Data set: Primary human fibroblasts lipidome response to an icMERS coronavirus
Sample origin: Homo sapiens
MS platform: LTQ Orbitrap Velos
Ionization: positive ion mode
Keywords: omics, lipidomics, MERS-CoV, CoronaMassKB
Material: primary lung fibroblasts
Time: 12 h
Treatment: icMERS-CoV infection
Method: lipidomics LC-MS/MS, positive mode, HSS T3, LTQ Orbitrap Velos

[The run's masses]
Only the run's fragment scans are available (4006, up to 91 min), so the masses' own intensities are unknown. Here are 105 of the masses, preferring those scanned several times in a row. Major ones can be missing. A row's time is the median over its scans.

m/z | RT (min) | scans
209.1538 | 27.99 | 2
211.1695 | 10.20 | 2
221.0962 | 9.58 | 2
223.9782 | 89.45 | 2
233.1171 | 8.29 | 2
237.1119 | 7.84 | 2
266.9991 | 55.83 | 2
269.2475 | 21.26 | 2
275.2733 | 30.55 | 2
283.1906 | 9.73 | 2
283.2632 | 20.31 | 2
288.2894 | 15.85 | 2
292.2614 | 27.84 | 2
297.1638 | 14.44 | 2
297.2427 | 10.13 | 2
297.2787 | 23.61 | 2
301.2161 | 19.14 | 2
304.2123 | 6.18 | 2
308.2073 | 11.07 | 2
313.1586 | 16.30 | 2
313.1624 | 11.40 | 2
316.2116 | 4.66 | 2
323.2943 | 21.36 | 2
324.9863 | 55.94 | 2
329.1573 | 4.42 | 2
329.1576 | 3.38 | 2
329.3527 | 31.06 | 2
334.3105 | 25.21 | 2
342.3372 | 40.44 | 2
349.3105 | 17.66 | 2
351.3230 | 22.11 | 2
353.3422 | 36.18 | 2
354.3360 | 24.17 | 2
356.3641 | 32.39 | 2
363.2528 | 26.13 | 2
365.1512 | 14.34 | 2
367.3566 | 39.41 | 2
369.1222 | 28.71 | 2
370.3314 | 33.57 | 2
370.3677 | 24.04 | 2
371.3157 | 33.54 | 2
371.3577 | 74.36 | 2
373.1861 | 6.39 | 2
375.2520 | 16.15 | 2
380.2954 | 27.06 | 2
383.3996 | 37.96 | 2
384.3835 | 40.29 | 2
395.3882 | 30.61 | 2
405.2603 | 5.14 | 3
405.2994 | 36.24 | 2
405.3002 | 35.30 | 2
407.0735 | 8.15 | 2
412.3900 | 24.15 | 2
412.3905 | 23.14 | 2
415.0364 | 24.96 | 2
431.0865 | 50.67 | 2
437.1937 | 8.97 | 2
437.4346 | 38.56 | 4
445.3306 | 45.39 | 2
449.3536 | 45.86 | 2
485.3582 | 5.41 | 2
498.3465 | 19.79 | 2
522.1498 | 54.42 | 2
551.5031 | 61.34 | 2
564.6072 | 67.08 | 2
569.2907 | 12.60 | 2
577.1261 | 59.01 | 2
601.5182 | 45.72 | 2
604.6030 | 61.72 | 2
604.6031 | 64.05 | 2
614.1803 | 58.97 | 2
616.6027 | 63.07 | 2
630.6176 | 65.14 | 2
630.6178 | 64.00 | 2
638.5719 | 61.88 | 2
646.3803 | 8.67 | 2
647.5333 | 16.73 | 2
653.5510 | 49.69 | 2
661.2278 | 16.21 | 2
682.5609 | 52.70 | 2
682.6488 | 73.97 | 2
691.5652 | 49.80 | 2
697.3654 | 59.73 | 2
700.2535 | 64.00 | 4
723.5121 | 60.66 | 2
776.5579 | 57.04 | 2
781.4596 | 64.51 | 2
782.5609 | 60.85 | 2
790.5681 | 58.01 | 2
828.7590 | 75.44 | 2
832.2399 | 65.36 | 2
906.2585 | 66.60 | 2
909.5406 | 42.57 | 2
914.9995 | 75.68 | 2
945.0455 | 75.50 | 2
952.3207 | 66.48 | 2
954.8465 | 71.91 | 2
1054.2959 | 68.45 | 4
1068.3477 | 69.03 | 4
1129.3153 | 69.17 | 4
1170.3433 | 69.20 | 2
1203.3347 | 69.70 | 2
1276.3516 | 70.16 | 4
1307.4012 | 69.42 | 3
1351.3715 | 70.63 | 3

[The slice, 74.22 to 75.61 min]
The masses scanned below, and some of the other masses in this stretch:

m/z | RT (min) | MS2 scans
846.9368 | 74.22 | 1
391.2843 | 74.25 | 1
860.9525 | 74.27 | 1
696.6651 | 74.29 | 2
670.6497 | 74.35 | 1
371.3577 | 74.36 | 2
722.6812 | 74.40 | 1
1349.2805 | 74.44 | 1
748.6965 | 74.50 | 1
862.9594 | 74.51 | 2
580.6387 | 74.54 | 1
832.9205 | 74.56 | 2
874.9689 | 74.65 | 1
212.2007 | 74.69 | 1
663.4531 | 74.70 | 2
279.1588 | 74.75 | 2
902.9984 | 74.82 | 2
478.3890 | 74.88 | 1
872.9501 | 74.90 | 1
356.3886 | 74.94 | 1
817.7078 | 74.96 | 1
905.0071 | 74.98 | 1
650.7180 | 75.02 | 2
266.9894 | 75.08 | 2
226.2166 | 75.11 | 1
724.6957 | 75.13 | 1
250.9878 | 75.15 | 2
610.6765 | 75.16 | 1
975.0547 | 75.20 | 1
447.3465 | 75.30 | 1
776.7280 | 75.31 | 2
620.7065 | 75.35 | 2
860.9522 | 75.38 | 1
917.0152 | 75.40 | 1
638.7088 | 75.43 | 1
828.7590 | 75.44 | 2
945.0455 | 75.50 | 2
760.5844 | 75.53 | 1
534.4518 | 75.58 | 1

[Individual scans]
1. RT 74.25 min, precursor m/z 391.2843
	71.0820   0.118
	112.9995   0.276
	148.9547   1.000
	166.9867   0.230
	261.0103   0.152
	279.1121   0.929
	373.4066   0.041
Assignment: Tentative composition C24H39O4+. This scan alone may not settle the call. Some main peaks are unassigned, so the spectrum may be mixed.

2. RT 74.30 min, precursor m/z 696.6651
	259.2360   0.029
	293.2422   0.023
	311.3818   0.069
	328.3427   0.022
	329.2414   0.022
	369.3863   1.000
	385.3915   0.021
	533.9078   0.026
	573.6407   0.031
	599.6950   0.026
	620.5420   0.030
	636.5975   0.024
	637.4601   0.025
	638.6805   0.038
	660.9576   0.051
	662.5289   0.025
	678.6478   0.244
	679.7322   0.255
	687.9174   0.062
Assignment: Tentative composition C47H86NO2+. This scan alone may not settle the call. Some main peaks are unassigned, so the spectrum may be mixed.

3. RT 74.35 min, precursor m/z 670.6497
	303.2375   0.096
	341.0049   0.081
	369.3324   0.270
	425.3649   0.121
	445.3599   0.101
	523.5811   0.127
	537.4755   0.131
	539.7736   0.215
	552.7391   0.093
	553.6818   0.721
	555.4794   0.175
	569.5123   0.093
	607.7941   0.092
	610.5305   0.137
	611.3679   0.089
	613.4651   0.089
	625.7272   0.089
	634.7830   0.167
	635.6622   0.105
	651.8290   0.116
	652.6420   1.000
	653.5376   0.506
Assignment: Tentative composition C45H84NO2+.

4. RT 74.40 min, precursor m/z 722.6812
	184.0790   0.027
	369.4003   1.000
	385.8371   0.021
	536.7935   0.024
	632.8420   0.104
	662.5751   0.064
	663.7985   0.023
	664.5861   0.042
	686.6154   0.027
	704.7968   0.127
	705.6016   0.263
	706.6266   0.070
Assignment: Tentative composition C49H88NO2+. This scan alone may not settle the call. Some main peaks are unassigned, so the spectrum may be mixed.

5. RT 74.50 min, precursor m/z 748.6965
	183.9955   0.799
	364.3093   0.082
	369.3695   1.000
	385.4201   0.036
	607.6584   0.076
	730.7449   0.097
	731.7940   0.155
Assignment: Tentative composition C51H90NO2+. This scan alone may not settle the call.

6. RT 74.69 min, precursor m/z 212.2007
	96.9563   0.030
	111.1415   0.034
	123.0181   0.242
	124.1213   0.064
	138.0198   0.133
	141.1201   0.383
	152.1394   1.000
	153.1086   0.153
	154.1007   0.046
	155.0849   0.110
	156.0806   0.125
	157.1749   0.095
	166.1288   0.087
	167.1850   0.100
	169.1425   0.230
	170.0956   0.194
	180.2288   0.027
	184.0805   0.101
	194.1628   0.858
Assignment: Tentative composition C13H26NO+. Some main peaks are unassigned, so the spectrum may be mixed.

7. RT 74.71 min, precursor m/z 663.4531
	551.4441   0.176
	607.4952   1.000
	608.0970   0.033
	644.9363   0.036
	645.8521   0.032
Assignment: Ion formula C42H64O4P+; adduct and structure open. This scan alone may not settle the call. Some main peaks are unassigned, so the spectrum may be mixed.

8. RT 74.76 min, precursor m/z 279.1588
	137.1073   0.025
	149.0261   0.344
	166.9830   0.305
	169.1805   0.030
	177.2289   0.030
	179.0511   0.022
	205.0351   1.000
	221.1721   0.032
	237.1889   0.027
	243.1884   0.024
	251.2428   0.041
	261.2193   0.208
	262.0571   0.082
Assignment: Ion formula C16H23O4+; adduct and structure open. This scan alone may not settle the call. Some main peaks are unassigned, so the spectrum may be mixed.

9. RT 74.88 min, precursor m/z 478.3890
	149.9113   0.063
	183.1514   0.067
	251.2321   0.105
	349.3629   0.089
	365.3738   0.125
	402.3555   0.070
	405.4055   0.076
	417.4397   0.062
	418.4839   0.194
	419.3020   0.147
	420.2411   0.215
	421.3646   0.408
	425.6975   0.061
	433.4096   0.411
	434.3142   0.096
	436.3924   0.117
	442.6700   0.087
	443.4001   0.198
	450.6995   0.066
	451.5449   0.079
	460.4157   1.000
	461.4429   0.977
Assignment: Tentative composition C29H52NO4+. Some main peaks are unassigned, so the spectrum may be mixed.

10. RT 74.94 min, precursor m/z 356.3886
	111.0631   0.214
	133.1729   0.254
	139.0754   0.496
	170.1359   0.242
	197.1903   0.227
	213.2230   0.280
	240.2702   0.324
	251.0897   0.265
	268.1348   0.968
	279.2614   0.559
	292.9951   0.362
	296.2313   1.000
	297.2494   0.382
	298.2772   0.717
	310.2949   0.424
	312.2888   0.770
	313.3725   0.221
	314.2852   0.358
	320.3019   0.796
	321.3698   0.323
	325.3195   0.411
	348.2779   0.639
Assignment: Ion formula C23H50NO+; adduct and structure open. This scan alone may not settle the call. Some main peaks are unassigned, so the spectrum may be mixed.

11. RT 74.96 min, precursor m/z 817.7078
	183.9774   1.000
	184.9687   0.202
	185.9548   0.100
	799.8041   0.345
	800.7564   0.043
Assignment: Tentative composition C47H96N2O6P+. The selected precursor is its M+2 isotope peak.

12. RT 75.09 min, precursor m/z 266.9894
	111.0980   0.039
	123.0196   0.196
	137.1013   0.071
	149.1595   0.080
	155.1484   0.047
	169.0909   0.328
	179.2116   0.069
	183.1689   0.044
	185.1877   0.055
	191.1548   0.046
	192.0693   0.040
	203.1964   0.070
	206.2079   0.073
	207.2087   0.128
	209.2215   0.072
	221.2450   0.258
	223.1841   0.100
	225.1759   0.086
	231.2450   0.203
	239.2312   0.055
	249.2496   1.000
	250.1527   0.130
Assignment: Reads as inorganic or metal-containing ion. This scan alone may not settle the call.

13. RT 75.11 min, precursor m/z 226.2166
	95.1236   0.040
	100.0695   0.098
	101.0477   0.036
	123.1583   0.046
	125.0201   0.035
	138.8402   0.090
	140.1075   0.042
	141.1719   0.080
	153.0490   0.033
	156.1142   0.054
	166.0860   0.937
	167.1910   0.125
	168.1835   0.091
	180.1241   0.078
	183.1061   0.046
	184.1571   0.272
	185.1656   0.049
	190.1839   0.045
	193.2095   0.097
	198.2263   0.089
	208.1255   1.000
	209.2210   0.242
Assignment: Ion formula C14H28NO+; adduct and structure open. This scan alone may not settle the call. Some main peaks are unassigned, so the spectrum may be mixed.

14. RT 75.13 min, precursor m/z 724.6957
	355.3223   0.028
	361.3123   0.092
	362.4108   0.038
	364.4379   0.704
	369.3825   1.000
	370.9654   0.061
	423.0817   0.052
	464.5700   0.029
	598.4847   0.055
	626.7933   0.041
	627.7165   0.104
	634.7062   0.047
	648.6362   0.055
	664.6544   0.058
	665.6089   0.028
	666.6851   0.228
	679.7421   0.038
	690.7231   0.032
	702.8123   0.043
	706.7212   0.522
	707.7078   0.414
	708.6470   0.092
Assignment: Tentative composition C49H90NO2+. This scan alone may not settle the call. Some main peaks are unassigned, so the spectrum may be mixed.

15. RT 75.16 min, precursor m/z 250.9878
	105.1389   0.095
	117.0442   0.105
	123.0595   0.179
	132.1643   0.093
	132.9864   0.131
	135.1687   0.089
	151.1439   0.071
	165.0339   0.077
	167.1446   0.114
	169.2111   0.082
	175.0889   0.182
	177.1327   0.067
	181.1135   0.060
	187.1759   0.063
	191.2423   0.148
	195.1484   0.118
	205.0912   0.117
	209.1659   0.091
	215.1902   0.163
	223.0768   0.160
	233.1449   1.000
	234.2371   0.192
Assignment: Reads as inorganic or metal-containing ion. This scan alone may not settle the call.

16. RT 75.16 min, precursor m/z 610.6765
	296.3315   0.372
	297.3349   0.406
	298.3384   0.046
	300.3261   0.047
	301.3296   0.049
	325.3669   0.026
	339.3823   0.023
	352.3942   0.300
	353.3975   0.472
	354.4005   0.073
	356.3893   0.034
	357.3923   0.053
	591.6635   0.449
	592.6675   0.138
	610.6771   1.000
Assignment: Tentative composition C41H86NO+. The selected precursor is its M+2 isotope peak.

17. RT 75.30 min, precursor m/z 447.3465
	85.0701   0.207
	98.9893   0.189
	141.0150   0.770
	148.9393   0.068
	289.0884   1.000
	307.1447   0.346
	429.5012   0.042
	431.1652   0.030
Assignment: Tentative composition C28H47O4+. This scan alone may not settle the call. Some main peaks are unassigned, so the spectrum may be mixed.

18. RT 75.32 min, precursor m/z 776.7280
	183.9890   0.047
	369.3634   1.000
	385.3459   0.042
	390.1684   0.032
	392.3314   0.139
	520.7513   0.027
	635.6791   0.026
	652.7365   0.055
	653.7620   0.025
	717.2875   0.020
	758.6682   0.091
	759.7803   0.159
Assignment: Tentative composition C53H94NO2+. This scan alone may not settle the call.

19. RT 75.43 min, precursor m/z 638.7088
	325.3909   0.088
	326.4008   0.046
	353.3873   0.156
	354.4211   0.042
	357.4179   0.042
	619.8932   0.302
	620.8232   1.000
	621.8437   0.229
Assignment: Reads as inorganic or metal-containing ion.

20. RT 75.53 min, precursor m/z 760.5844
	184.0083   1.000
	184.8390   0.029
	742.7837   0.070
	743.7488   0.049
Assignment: Tentative composition C42H83NO8P+. This scan alone may not settle the call.

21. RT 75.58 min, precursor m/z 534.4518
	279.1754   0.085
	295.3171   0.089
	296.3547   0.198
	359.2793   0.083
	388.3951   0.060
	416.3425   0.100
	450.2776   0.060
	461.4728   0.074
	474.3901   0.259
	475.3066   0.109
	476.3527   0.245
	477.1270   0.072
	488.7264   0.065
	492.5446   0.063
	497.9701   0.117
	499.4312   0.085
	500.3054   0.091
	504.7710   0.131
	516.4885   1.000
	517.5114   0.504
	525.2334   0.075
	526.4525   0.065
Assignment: Tentative composition C33H60NO4+.

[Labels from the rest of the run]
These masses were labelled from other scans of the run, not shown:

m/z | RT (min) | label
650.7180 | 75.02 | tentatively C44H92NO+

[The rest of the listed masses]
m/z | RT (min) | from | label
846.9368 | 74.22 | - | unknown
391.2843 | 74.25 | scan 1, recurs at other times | tentatively C24H39O4+ (the spectrum may be mixed) (perhaps background, or a peak's tail)
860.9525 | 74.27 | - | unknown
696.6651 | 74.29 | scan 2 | tentatively C47H86NO2+ (the spectrum may be mixed)
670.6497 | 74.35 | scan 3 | tentatively C45H84NO2+
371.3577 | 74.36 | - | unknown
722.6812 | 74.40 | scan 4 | tentatively C49H88NO2+ (the spectrum may be mixed)
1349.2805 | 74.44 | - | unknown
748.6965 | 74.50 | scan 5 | tentatively C51H90NO2+
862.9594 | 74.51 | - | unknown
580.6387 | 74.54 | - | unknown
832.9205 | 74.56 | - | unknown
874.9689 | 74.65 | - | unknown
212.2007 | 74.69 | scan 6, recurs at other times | tentatively C13H26NO+ (the spectrum may be mixed) (perhaps background, or a peak's tail)
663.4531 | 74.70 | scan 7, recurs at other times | probably C42H64O4P+ (the spectrum may be mixed) (perhaps background, or a peak's tail)
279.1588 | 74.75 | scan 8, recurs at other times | probably C16H23O4+ (the spectrum may be mixed) (perhaps background, or a peak's tail)
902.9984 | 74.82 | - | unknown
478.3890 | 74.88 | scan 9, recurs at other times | tentatively C29H52NO4+ (the spectrum may be mixed) (perhaps background, or a peak's tail)
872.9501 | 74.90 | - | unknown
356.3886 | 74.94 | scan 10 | probably C23H50NO+ (the spectrum may be mixed)
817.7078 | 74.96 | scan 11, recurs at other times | perhaps an isotope peak of C47H96N2O6P+ (perhaps background, or a peak's tail)
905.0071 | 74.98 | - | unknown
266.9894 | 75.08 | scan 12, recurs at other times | probably an inorganic or metal-containing ion (perhaps background, or a peak's tail)
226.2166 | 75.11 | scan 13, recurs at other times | probably C14H28NO+ (the spectrum may be mixed) (perhaps background, or a peak's tail)
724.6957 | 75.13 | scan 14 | tentatively C49H90NO2+ (the spectrum may be mixed)
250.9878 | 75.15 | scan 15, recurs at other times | probably an inorganic or metal-containing ion (perhaps background, or a peak's tail)
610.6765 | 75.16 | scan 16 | perhaps an isotope peak of C41H86NO+
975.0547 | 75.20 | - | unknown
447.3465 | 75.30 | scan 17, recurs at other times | tentatively C28H47O4+ (the spectrum may be mixed) (perhaps background, or a peak's tail)
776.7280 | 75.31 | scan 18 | tentatively C53H94NO2+
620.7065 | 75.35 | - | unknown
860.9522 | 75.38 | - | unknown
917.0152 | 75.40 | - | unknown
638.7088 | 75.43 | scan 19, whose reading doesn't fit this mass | unknown
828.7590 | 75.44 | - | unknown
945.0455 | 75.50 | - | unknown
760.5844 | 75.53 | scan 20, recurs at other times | tentatively C42H83NO8P+ (perhaps background, or a peak's tail)
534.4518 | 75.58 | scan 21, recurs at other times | tentatively C33H60NO4+ (perhaps background, or a peak's tail)